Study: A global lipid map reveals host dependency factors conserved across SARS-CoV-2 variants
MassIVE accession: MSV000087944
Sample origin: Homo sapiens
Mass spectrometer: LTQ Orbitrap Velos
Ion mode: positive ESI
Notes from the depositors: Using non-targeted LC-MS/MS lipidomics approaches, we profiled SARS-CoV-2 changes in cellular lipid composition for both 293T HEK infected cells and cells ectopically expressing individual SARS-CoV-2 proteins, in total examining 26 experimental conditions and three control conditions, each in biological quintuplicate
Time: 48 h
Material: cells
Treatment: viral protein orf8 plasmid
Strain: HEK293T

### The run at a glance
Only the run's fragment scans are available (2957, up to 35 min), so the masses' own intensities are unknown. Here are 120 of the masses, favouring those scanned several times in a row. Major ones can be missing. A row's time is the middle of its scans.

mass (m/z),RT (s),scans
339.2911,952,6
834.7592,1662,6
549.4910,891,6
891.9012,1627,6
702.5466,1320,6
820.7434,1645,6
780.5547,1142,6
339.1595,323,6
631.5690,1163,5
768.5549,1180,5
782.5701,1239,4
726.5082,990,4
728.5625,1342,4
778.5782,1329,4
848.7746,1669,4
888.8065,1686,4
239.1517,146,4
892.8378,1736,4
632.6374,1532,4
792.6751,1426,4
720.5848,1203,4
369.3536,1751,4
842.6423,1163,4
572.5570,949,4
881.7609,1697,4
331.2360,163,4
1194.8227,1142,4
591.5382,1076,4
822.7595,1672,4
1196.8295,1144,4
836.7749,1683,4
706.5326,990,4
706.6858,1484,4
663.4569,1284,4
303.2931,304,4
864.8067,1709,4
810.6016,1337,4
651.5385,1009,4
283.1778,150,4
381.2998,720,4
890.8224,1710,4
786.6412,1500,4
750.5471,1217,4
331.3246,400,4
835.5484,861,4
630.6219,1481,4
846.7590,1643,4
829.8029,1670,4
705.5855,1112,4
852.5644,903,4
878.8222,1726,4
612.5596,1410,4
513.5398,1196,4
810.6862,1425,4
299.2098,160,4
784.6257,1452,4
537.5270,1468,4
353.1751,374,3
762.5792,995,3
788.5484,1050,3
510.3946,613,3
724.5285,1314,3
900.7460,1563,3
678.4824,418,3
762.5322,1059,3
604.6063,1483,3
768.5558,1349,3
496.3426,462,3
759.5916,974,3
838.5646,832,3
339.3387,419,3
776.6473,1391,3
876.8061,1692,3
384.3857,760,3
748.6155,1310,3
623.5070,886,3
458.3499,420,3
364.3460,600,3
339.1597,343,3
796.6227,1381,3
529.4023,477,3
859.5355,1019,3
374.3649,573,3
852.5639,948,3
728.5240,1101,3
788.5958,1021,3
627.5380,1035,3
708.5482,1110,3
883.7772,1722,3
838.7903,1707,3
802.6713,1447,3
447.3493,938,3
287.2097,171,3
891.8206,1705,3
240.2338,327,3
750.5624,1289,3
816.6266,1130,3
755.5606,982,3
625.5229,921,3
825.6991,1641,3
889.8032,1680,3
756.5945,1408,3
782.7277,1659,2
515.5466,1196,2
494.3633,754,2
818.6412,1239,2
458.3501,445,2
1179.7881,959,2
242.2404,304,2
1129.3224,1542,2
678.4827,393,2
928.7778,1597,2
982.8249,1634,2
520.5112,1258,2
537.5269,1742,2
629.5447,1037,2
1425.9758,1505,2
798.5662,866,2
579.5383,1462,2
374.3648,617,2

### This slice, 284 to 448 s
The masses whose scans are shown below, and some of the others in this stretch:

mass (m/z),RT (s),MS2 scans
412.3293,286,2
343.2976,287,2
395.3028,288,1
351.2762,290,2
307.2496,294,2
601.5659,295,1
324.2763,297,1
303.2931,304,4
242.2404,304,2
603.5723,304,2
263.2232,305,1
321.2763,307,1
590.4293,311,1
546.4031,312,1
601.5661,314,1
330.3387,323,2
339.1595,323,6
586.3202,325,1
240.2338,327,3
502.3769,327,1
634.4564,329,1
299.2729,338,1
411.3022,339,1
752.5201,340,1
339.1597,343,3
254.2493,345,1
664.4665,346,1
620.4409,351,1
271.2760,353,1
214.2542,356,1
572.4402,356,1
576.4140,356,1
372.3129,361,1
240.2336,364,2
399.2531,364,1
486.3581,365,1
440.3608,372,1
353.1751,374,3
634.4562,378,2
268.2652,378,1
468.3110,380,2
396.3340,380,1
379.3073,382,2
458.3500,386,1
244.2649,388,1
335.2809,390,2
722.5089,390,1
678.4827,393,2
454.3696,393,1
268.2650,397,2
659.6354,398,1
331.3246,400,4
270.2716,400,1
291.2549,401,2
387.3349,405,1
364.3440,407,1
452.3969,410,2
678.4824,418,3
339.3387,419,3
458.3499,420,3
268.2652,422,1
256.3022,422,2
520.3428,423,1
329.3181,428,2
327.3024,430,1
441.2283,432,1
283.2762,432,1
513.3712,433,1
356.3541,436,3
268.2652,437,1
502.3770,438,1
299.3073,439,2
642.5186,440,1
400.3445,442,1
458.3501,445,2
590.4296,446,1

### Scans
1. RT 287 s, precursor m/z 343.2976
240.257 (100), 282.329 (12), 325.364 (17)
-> Composition C19H39N2O3+; not identified further.

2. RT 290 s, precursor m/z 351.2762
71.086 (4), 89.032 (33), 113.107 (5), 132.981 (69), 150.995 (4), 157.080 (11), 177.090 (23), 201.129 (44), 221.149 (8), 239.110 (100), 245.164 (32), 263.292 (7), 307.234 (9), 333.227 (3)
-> Composition C18H39O6+; not identified further. This scan alone may not settle the call. Much of the strong signal is not assigned to this ion.

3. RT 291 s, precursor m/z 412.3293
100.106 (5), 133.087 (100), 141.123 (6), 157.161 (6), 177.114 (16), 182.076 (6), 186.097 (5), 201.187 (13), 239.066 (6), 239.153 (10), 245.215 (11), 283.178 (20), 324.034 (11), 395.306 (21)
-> Tentative composition C20H46NO7+. This ion alone may not settle the call.
Annotated peaks: 133.087: C6H13O3+; 177.114: C8H17O4+

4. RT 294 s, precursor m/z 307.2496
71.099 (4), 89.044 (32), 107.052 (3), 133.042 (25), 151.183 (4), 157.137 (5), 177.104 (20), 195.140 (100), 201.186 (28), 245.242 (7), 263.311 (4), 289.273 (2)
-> Composition C16H35O5+; not identified further. This scan alone may not settle the call. Much of the strong signal is not assigned to this ion.

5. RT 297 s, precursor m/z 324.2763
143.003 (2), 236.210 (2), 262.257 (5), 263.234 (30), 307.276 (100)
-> Tentative composition C16H38NO5+. This ion alone may not settle the call. Much of the strong signal is not assigned to this ion.

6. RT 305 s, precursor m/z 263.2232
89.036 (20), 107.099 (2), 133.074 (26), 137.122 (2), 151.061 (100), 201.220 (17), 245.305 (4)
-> Composition C14H31O4+; not identified further. This scan alone may not settle the call. Much of the strong signal is not assigned to this ion.

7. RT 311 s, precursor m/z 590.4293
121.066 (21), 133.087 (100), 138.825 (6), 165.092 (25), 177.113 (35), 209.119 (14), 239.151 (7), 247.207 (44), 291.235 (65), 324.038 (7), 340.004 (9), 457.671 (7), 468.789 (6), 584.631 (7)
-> [M+NH4]+ of C31H56O9; a weak lead is CCCCCCCCCc1ccc(OCCOCCOCCOCCOCCOCCOCCOCCO)cc1 or something close to it.
Annotated peaks: 121.066: C8H9O+; 165.092: C10H13O2+; 209.119: C12H17O3+; 239.151: C10H23O6+; 247.207: C17H27O+
Candidates for C31H56O9 [M+NH4]+, with the chance of each: CCCCCCCCCc1ccc(OCCOCCOCCOCCOCCOCCOCCOCCO)cc1, p=29%; CCC(C)CCC(CC)c1ccc(OCCOCCOCCOCCOCCOCCOCCOCCO)cc1, p=4%; CCCCCCC(C)(C)c1ccc(OCCOCCOCCOCCOCCOCCOCCOCCO)cc1, p=4%; CCCCC(CCCC)c1ccc(OCCOCCOCCOCCOCCOCCOCCOCCO)cc1, p=3%; not listed, p=60%

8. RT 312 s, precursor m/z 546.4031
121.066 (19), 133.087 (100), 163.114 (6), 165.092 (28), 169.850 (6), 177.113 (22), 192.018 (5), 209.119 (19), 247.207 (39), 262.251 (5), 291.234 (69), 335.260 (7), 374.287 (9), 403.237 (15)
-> [M+NH4]+ of C29H52O8; a weak lead is CCCCCCCCCc1ccc(OCCOCCOCCOCCOCCOCCOCCO)cc1 or something close to it.
Annotated peaks: 121.066: C8H9O+; 165.092: C10H13O2+; 209.119: C12H17O3+; 247.207: C17H27O+; 291.234: C19H31O2+
Candidates for C29H52O8 [M+NH4]+, with the chance of each: CCCCCCCCCc1ccc(OCCOCCOCCOCCOCCOCCOCCO)cc1, p=21%; CCCCCCC(C)(C)c1ccc(OCCOCCOCCOCCOCCOCCOCCO)cc1, p=17%; not listed, p=62%

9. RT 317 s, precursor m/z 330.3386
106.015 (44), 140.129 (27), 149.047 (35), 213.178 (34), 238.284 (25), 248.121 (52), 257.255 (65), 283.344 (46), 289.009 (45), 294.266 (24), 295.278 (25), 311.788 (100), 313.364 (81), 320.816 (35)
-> Tentative composition C20H44NO2+. Much of the strong signal is not assigned to this ion.

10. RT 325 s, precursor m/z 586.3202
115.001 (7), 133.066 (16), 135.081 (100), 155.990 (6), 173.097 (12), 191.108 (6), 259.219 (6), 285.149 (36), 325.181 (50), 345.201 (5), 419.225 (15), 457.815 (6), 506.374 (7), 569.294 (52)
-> Likely formula C36H40O6 ([M+NH4]+, ion C36H44NO6+). Likely class: Benzene and substituted derivatives.
Annotated peaks: 133.066: C9H9O+; 135.081: C9H11O+; 173.097: C12H13O+; 191.108: C12H15O2+; 325.181: C21H25O3+; 419.225: C27H31O4+; 569.294: C36H41O6+ (loss of NH3)
Candidates for C36H40O6 [M+NH4]+, with the chance of each: CC(C)(c1ccc(O)cc1)c1ccc(OCC(O)COc2ccc(C(C)(C)c3ccc(OCC4CO4)cc3)cc2)cc1, p=39%; CC1(C)c2ccc(cc2)OCC(O)COc2ccc(cc2)C(C)(C)c2ccc(cc2)OCC(O)COc2ccc1cc2, p=32%; not listed, p=29%

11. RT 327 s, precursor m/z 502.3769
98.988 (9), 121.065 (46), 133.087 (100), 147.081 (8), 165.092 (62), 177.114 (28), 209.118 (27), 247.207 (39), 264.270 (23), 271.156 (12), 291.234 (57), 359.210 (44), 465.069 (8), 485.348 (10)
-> Composition C27H52NO7+; not identified further. Likely class: Benzene and substituted derivatives.
Annotated peaks: 121.065: C8H9O+; 147.081: C10H11O+; 165.092: C10H13O2+; 209.118: C12H17O3+; 247.207: C17H27O+; 264.270: C18H34N+; 271.156: C14H23O5+; 359.210: C18H31O7+

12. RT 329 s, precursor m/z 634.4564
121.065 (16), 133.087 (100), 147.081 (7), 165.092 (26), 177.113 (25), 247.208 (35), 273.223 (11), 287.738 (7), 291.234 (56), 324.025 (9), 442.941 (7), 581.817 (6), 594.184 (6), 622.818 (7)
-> Nonoxynol-9, CCCCCCCCCc1ccc(OCCOCCOCCOCCOCCOCCOCCOCCOCCO)cc1 or a close isomer (C33H60O10, [M+NH4]+). Likely class: Phenol ethers.
Annotated peaks: 121.065: C8H9O+; 133.087: C6H13O3+; 147.081: C10H11O+; 165.092: C10H13O2+; 177.113: C8H17O4+; 247.208: C17H27O+; 273.223: C19H29O+; 291.234: C19H31O2+
Candidates for C33H60O10 [M+NH4]+, with the chance of each: Nonoxynol-9, CCCCCCCCCc1ccc(OCCOCCOCCOCCOCCOCCOCCOCCOCCO)cc1, p=37%; CCC(C)CC(C)(CC)c1ccc(OCCOCCOCCOCCOCCOCCOCCOCCOCCO)cc1, p=6%; CCC(C)CCC(CC)c1ccc(OCCOCCOCCOCCOCCOCCOCCOCCOCCO)cc1, p=5%; CCCCCCC(C)(C)c1ccc(OCCOCCOCCOCCOCCOCCOCCOCCOCCO)cc1, p=4%; not listed, p=48%

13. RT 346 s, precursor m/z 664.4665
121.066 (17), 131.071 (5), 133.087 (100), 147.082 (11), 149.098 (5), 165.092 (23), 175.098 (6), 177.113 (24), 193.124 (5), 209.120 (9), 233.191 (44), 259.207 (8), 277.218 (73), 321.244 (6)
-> Likely formula C34H62O11 ([M+NH4]+, ion C34H66NO11+). Likely class: Benzene and substituted derivatives.
Annotated peaks: 121.066: C8H9O+; 131.071: C6H11O3+; 133.087: C6H13O3+; 147.082: C10H11O+; 149.098: C10H13O+; 165.092: C10H13O2+; 175.098: C8H15O4+; 177.113: C8H17O4+; 193.124: C12H17O2+; 233.191: C16H25O+; 259.207: C18H27O+; 277.218: C18H29O2+; 321.244: C20H33O3+
Candidates for C34H62O11 [M+NH4]+, with the chance of each: Oxtoxynol-10, CC(C)(C)CC(C)(C)c1ccc(OCCOCCOCCOCCOCCOCCOCCOCCOCCOCCO)cc1, p=47%; CCCCCCCCc1ccc(OCCOCCOCCOCCOCCOCCOCCOCCOCCOCCO)cc1, p=9%; CCCCCC(C)(C)c1ccc(OCCOCCOCCOCCOCCOCCOCCOCCOCCOCCO)cc1, p=3%; not listed, p=41%

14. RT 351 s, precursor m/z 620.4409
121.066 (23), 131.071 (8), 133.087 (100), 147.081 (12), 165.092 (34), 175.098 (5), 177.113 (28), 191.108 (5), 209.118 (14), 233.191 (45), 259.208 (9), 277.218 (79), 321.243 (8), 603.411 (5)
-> Likely formula C32H58O10 ([M+NH4]+, ion C32H62NO10+). Likely class: Benzene and substituted derivatives.
Annotated peaks: 121.066: C8H9O+; 131.071: C6H11O3+; 133.087: C6H13O3+; 147.081: C10H11O+; 165.092: C10H13O2+; 175.098: C8H15O4+; 177.113: C8H17O4+; 191.108: C12H15O2+; 209.118: C12H17O3+; 233.191: C16H25O+; 259.208: C18H27O+; 277.218: C18H29O2+; 321.243: C20H33O3+
Candidates for C32H58O10 [M+NH4]+, with the chance of each: Igepal CA, CC(C)(C)CC(C)(C)c1ccc(OCCOCCOCCOCCOCCOCCOCCOCCOCCO)cc1, p=44%; CCCCCCCCc1ccc(OCCOCCOCCOCCOCCOCCOCCOCCOCCO)cc1, p=14%; not listed, p=42%

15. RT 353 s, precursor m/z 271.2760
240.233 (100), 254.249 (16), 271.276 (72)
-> Likely formula C16H34N2O ([M+H]+, ion C16H35N2O+).
Annotated peaks: 240.233: C15H30NO+ (loss of CH5N); 254.249: C16H32NO+ (loss of NH3); 271.276: C16H35N2O+ (precursor)
Candidates for C16H34N2O [M+H]+, with the chance of each: N-[3-(methylamino)propyl]dodecanamide, CCCCCCCCCCCC(=O)NCCCNC, p=8%; N-(3-aminopropyl)-N-methyldodecanamide, CCCCCCCCCCCC(=O)N(C)CCCN, p=6%; not listed, p=86%

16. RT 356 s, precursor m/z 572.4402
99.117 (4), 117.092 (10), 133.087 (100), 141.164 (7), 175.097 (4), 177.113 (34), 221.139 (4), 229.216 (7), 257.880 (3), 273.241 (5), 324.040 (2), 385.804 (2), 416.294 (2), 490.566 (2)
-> Likely formula C28H58O10 ([M+NH4]+, ion C28H62NO10+). Likely class: Organooxygen compounds.
Annotated peaks: 117.092: C6H13O2+; 133.087: C6H13O3+; 141.164: C10H21+; 177.113: C8H17O4+
Candidates for C28H58O10 [M+NH4]+, with the chance of each: CCCCCCCCCCOCCOCCOCCOCCOCCOCCOCCOCCOCCO, p=50%; CC(C)CCCCCCCOCCOCCOCCOCCOCCOCCOCCOCCOCCO, p=5%; not listed, p=45%

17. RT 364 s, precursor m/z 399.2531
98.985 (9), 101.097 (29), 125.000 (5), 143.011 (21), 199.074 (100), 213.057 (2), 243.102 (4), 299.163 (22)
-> Formula C18H39O7P, ion [M+H]+. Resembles Tri(butoxyethyl)phosphate (CCCCOCCOP(=O)(OCCOCCCC)OCCOCCCC) but not peak for peak; possibly an isomer. Class: Organic acids and derivatives / Organic phosphoric acids and derivatives.
Annotated peaks: 98.985: H4O4P+; 101.097: C6H13O+; 125.000: C2H6O4P+; 143.011: C2H8O5P+; 199.074: C6H16O5P+; 299.163: C12H28O6P+

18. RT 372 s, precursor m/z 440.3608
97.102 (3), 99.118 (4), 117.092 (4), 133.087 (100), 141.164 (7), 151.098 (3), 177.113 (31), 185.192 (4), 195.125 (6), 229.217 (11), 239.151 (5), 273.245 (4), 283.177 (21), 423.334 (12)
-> Likely formula C22H46O7 ([M+NH4]+, ion C22H50NO7+). Likely class: Organooxygen compounds.
Annotated peaks: 117.092: C6H13O2+; 133.087: C6H13O3+; 141.164: C10H21+; 177.113: C8H17O4+; 195.125: C8H19O5+; 229.217: C14H29O2+; 239.151: C10H23O6+; 283.177: C12H27O7+; 423.334: C22H47O7+ (loss of NH3)
Candidates for C22H46O7 [M+NH4]+, with the chance of each: CCCCCCCCCCOCCOCCOCCOCCOCCOCCO, p=48%; CC(C)CCCCCCCOCCOCCOCCOCCOCCOCCO, p=5%; not listed, p=47%

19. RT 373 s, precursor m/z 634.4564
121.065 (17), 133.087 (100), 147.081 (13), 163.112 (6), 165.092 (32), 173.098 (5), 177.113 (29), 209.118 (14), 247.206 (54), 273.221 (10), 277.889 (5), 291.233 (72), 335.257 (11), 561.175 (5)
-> Nonoxynol-9, CCCCCCCCCc1ccc(OCCOCCOCCOCCOCCOCCOCCOCCOCCO)cc1 or a close isomer (C33H60O10, [M+NH4]+). Likely class: Phenol ethers.
Annotated peaks: 121.065: C8H9O+; 133.087: C6H13O3+; 147.081: C10H11O+; 165.092: C10H13O2+; 173.098: C12H13O+; 177.113: C8H17O4+; 209.118: C12H17O3+; 247.206: C17H27O+; 291.233: C19H31O2+
Candidates for C33H60O10 [M+NH4]+, with the chance of each: Nonoxynol-9, CCCCCCCCCc1ccc(OCCOCCOCCOCCOCCOCCOCCOCCOCCO)cc1, p=37%; CCC(C)CC(C)(CC)c1ccc(OCCOCCOCCOCCOCCOCCOCCOCCOCCO)cc1, p=6%; CCC(C)CCC(CC)c1ccc(OCCOCCOCCOCCOCCOCCOCCOCCOCCO)cc1, p=5%; CCCCCCC(C)(C)c1ccc(OCCOCCOCCOCCOCCOCCOCCOCCOCCO)cc1, p=4%; not listed, p=48%

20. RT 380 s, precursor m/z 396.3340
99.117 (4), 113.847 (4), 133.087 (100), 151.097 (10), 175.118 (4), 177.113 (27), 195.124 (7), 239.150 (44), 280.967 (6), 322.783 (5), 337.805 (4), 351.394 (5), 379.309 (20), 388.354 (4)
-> Likely formula C20H42O6 ([M+NH4]+, ion C20H46NO6+). Likely class: Organooxygen compounds.
Annotated peaks: 99.117: C7H15+; 133.087: C6H13O3+; 151.097: C6H15O4+; 177.113: C8H17O4+; 195.124: C8H19O5+; 239.150: C10H23O6+; 379.309: C20H43O6+ (loss of NH3)
Candidates for C20H42O6 [M+NH4]+, with the chance of each: 2-[2-[2-[2-(2-decoxyethoxy)ethoxy]ethoxy]ethoxy]ethanol, CCCCCCCCCCOCCOCCOCCOCCOCCO, p=46%; CCCCCC(C)CCCOCCOCCOCCOCCOCCO, p=5%; CCCCCCC(C)CCOCCOCCOCCOCCOCCO, p=5%; CC(C)CCCCCCCOCCOCCOCCOCCOCCO, p=4%; CCCCCCCC(C)COCCOCCOCCOCCOCCO, p=3%; not listed, p=37%

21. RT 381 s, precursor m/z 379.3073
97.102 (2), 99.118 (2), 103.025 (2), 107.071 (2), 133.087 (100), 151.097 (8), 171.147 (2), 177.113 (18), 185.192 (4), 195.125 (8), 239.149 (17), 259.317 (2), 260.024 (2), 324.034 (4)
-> Elutes with scan 20, and the two masses fit one molecule, C20H42O6, as [M+NH4]+ there and [M+H]+ here. [M+H]+ of C20H42O6; a weak lead is 2-[2-[2-[2-(2-decoxyethoxy)ethoxy]ethoxy]ethoxy]ethanol, CCCCCCCCCCOCCOCCOCCOCCOCCO or something close to it. Likely class: Organooxygen compounds.
Annotated peaks: 133.087: C6H13O3+; 151.097: C6H15O4+; 177.113: C8H17O4+; 195.125: C8H19O5+

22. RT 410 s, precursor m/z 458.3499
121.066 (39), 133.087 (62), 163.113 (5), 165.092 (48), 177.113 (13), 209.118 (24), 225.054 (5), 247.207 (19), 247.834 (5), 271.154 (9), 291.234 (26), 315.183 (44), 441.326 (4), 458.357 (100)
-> Likely formula C25H44O6 ([M+NH4]+, ion C25H48NO6+). Likely class: Benzene and substituted derivatives.
Annotated peaks: 121.066: C8H9O+; 163.113: C11H15O+; 165.092: C10H13O2+; 209.118: C12H17O3+; 247.207: C17H27O+; 315.183: C16H27O6+
Candidates for C25H44O6 [M+NH4]+, with the chance of each: CCCCCCC(C)(C)c1ccc(OCCOCCOCCOCCOCCO)cc1, p=43%; CCCCCCCCCc1ccc(OCCOCCOCCOCCOCCO)cc1, p=11%; CCCCCC(C)(CC)c1ccc(OCCOCCOCCOCCOCCO)cc1, p=4%; CCC(C)CCC(CC)c1ccc(OCCOCCOCCOCCOCCO)cc1, p=4%; not listed, p=38%

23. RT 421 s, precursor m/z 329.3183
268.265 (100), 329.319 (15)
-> Composition C19H41N2O2+; not identified further.
Annotated peaks: 268.265: C17H34NO+ (loss of C2H7NO); 329.319: C19H41N2O2+ (precursor)

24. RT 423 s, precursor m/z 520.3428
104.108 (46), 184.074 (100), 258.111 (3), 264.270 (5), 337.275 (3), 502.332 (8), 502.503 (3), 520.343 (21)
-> [M+H]+ of LPC 18:2, C26H50NO7P (rule-based lipid annotation).
Annotated peaks: 104.108: C5H14NO+; 184.074: C5H15NO4P+; 264.270: C18H34N+; 502.332: C26H49NO6P+ (loss of H2O); 520.343: C26H51NO7P+ (precursor)

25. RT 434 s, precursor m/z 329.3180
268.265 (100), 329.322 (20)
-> Composition C19H41N2O2+; not identified further. This scan alone may not settle the call.
Annotated peaks: 268.265: C17H34NO+ (loss of C2H7NO); 329.322: C19H41N2O2+ (precursor)
Candidates for C19H40N2O2 [M+H]+, with the chance of each: N,N-dimethyl-3-(tetradecanoylamino)propan-1-amine oxide, CCCCCCCCCCCCCC(=O)NCCC[N+](C)(C)[O-], p=25%; not listed, p=75%

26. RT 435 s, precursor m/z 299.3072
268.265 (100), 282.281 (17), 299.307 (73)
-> Likely formula C18H38N2O ([M+H]+, ion C18H39N2O+).
Annotated peaks: 268.265: C17H34NO+ (loss of CH5N); 282.281: C18H36NO+ (loss of NH3); 299.307: C18H39N2O+ (precursor)
Candidates for C18H38N2O [M+H]+, with the chance of each: N-[3-(methylamino)propyl]tetradecanamide, CCCCCCCCCCCCCC(=O)NCCCNC, p=44%; not listed, p=56%

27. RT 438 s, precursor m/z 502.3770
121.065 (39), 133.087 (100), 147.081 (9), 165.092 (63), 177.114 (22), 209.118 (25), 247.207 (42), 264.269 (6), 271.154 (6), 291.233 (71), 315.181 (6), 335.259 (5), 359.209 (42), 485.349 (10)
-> [M+NH4]+ of C27H48O7; a weak lead is CCCCCCCCCc1ccc(OCCOCCOCCOCCOCCOCCO)cc1 or something close to it. Likely class: Benzene and substituted derivatives.
Annotated peaks: 121.065: C8H9O+; 147.081: C10H11O+; 165.092: C10H13O2+; 209.118: C12H17O3+; 247.207: C17H27O+; 264.269: C18H34N+; 315.181: C16H27O6+; 359.209: C18H31O7+; 485.349: C27H49O7+ (loss of NH3)
Candidates for C27H48O7 [M+NH4]+, with the chance of each: CCCCCCCCCc1ccc(OCCOCCOCCOCCOCCOCCO)cc1, p=37%; CCCCCCC(C)(C)c1ccc(OCCOCCOCCOCCOCCOCCO)cc1, p=29%; CCC(C)CCC(CC)c1ccc(OCCOCCOCCOCCOCCOCCO)cc1, p=4%; not listed, p=30%

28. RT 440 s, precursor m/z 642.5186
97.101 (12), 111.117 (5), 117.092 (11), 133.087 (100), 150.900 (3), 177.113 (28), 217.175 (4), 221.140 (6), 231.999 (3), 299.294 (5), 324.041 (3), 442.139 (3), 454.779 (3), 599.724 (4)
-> Likely formula C33H68O10 ([M+NH4]+, ion C33H72NO10+). Likely class: Organooxygen compounds.
Annotated peaks: 97.101: C7H13+; 111.117: C8H15+; 117.092: C6H13O2+; 133.087: C6H13O3+; 177.113: C8H17O4+; 221.140: C10H21O5+

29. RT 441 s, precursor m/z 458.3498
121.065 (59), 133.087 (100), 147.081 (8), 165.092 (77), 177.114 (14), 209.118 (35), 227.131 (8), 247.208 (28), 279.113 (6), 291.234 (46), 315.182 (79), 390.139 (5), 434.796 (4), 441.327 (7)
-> Likely formula C25H44O6 ([M+NH4]+, ion C25H48NO6+). Likely class: Benzene and substituted derivatives.
Annotated peaks: 121.065: C8H9O+; 147.081: C10H11O+; 165.092: C10H13O2+; 209.118: C12H17O3+; 247.208: C17H27O+; 315.182: C16H27O6+
Candidates for C25H44O6 [M+NH4]+, with the chance of each: CCCCCCC(C)(C)c1ccc(OCCOCCOCCOCCOCCO)cc1, p=43%; CCCCCCCCCc1ccc(OCCOCCOCCOCCOCCO)cc1, p=11%; CCCCCC(C)(CC)c1ccc(OCCOCCOCCOCCOCCO)cc1, p=4%; CCC(C)CCC(CC)c1ccc(OCCOCCOCCOCCOCCO)cc1, p=4%; not listed, p=38%

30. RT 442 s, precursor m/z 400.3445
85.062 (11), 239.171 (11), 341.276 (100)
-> Composition C23H46NO4+; not identified further. Much of the strong signal is not assigned to this ion.

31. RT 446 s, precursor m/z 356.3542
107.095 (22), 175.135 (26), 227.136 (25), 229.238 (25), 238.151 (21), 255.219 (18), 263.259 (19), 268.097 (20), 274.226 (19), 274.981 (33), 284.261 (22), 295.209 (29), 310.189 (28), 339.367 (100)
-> Tentative composition C22H46NO2+. Much of the strong signal is not assigned to this ion.

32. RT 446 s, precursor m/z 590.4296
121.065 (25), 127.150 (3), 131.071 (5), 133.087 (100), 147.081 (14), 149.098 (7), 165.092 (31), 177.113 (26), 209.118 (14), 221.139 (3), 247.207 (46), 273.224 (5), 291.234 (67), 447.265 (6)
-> [M+NH4]+ of C31H56O9; a weak lead is CCCCCCCCCc1ccc(OCCOCCOCCOCCOCCOCCOCCOCCO)cc1 or something close to it.
Annotated peaks: 121.065: C8H9O+; 131.071: C6H11O3+; 147.081: C10H11O+; 149.098: C10H13O+; 165.092: C10H13O2+; 209.118: C12H17O3+; 247.207: C17H27O+; 291.234: C19H31O2+
Candidates for C31H56O9 [M+NH4]+, with the chance of each: CCCCCCCCCc1ccc(OCCOCCOCCOCCOCCOCCOCCOCCO)cc1, p=29%; CCC(C)CCC(CC)c1ccc(OCCOCCOCCOCCOCCOCCOCCOCCO)cc1, p=4%; CCCCCCC(C)(C)c1ccc(OCCOCCOCCOCCOCCOCCOCCOCCO)cc1, p=4%; CCCCC(CCCC)c1ccc(OCCOCCOCCOCCOCCOCCOCCOCCO)cc1, p=3%; not listed, p=60%

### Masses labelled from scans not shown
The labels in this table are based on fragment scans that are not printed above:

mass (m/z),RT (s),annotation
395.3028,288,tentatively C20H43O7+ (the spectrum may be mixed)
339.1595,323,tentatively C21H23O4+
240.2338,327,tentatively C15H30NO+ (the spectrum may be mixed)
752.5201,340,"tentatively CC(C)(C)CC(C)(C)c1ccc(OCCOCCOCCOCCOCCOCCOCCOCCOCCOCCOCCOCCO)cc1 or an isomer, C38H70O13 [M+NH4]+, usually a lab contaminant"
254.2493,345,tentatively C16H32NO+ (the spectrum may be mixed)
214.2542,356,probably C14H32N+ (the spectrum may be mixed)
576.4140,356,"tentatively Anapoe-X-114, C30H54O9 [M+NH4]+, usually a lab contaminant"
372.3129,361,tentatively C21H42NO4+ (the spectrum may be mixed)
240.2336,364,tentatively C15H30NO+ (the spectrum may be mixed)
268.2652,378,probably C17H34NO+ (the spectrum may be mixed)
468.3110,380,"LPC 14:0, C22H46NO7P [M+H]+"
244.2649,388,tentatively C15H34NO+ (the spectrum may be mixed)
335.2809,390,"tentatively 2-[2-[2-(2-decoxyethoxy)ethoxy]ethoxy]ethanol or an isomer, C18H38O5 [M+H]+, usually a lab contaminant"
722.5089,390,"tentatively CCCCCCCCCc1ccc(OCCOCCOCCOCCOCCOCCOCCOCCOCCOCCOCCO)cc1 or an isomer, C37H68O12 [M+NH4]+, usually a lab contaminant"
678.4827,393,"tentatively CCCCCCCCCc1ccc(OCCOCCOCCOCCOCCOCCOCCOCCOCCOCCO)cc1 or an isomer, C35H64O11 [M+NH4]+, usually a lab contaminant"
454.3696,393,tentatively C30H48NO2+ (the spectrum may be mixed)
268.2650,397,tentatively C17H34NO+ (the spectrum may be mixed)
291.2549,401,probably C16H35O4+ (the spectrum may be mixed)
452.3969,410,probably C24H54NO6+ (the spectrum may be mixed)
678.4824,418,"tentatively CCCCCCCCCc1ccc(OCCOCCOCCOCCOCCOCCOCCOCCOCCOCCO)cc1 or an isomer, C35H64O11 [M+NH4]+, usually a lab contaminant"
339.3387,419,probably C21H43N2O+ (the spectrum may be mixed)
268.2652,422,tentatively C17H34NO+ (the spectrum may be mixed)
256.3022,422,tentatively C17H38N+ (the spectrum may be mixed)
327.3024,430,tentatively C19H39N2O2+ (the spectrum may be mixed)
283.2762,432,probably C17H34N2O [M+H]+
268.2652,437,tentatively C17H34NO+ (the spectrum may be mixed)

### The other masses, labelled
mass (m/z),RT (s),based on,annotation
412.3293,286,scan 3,tentatively C20H46NO7+
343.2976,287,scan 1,C19H39N2O3+
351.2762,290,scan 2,probably C18H39O6+ (the spectrum may be mixed)
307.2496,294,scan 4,probably C16H35O5+ (the spectrum may be mixed)
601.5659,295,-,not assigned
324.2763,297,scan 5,tentatively C16H38NO5+ (the spectrum may be mixed)
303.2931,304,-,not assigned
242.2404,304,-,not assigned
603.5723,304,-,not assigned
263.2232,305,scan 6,probably C14H31O4+ (the spectrum may be mixed)
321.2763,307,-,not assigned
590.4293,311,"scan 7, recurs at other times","tentatively CCCCCCCCCc1ccc(OCCOCCOCCOCCOCCOCCOCCOCCO)cc1 or an isomer, C31H56O9 [M+NH4]+, usually a lab contaminant (perhaps background, or a peak's tail)"
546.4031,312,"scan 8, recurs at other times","tentatively CCCCCCCCCc1ccc(OCCOCCOCCOCCOCCOCCOCCO)cc1 or an isomer, C29H52O8 [M+NH4]+, usually a lab contaminant (perhaps background, or a peak's tail)"
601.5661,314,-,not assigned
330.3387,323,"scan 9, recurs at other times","tentatively C20H44NO2+ (the spectrum may be mixed) (perhaps background, or a peak's tail)"
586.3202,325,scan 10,probably C36H40O6 [M+NH4]+
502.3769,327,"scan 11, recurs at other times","C27H52NO7+ (perhaps background, or a peak's tail)"
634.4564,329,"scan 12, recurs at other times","Nonoxynol-9 or an isomer, C33H60O10 [M+NH4]+, usually a lab contaminant (perhaps background, or a peak's tail)"
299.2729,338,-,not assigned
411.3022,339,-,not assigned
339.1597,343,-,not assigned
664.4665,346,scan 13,"probably C34H62O11 [M+NH4]+, in a PEG-type series, so probably a contaminant"
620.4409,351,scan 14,"probably C32H58O10 [M+NH4]+, in a PEG-type series, so probably a contaminant"
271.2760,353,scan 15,probably C16H34N2O [M+H]+
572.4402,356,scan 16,probably C28H58O10 [M+NH4]+
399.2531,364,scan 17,"tentatively Tri(butoxyethyl)phosphate or an isomer, C18H39O7P [M+H]+, usually a lab contaminant"
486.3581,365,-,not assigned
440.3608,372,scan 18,probably C22H46O7 [M+NH4]+
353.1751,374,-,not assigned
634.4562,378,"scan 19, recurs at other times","Nonoxynol-9 or an isomer, C33H60O10 [M+NH4]+, usually a lab contaminant (perhaps background, or a peak's tail)"
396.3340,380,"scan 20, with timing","probably [M+NH4]+ of the molecule that gives 379.3073 (C20H42O6), usually a lab contaminant"
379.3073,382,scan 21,"tentatively 2-[2-[2-[2-(2-decoxyethoxy)ethoxy]ethoxy]ethoxy]ethanol or an isomer, C20H42O6 [M+H]+, usually a lab contaminant"
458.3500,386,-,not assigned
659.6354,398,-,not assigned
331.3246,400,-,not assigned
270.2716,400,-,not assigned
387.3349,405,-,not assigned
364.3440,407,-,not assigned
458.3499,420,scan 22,probably C25H44O6 [M+NH4]+
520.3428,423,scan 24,"LPC 18:2, C26H50NO7P [M+H]+"
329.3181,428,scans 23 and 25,C19H41N2O2+
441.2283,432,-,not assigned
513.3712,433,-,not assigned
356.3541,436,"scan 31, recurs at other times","tentatively C22H46NO2+ (the spectrum may be mixed) (perhaps background, or a peak's tail)"
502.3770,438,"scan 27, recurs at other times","tentatively CCCCCCCCCc1ccc(OCCOCCOCCOCCOCCOCCO)cc1 or an isomer, C27H48O7 [M+NH4]+, usually a lab contaminant (perhaps background, or a peak's tail)"
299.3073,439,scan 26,probably C18H38N2O [M+H]+
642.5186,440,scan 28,probably C33H68O10 [M+NH4]+
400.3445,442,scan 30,probably C23H46NO4+ (the spectrum may be mixed)
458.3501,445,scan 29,probably C25H44O6 [M+NH4]+
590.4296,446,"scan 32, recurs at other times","tentatively CCCCCCCCCc1ccc(OCCOCCOCCOCCOCCOCCOCCOCCO)cc1 or an isomer, C31H56O9 [M+NH4]+, usually a lab contaminant (perhaps background, or a peak's tail)"

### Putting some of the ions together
- At 382 s, 2 masses probably come from one molecule, tentatively 2-[2-[2-[2-(2-decoxyethoxy)ethoxy]ethoxy]ethoxy]ethanol or an isomer (C20H42O6), usually a lab contaminant: 379.3073 [M+H]+ and 396.3340 [M+NH4]+.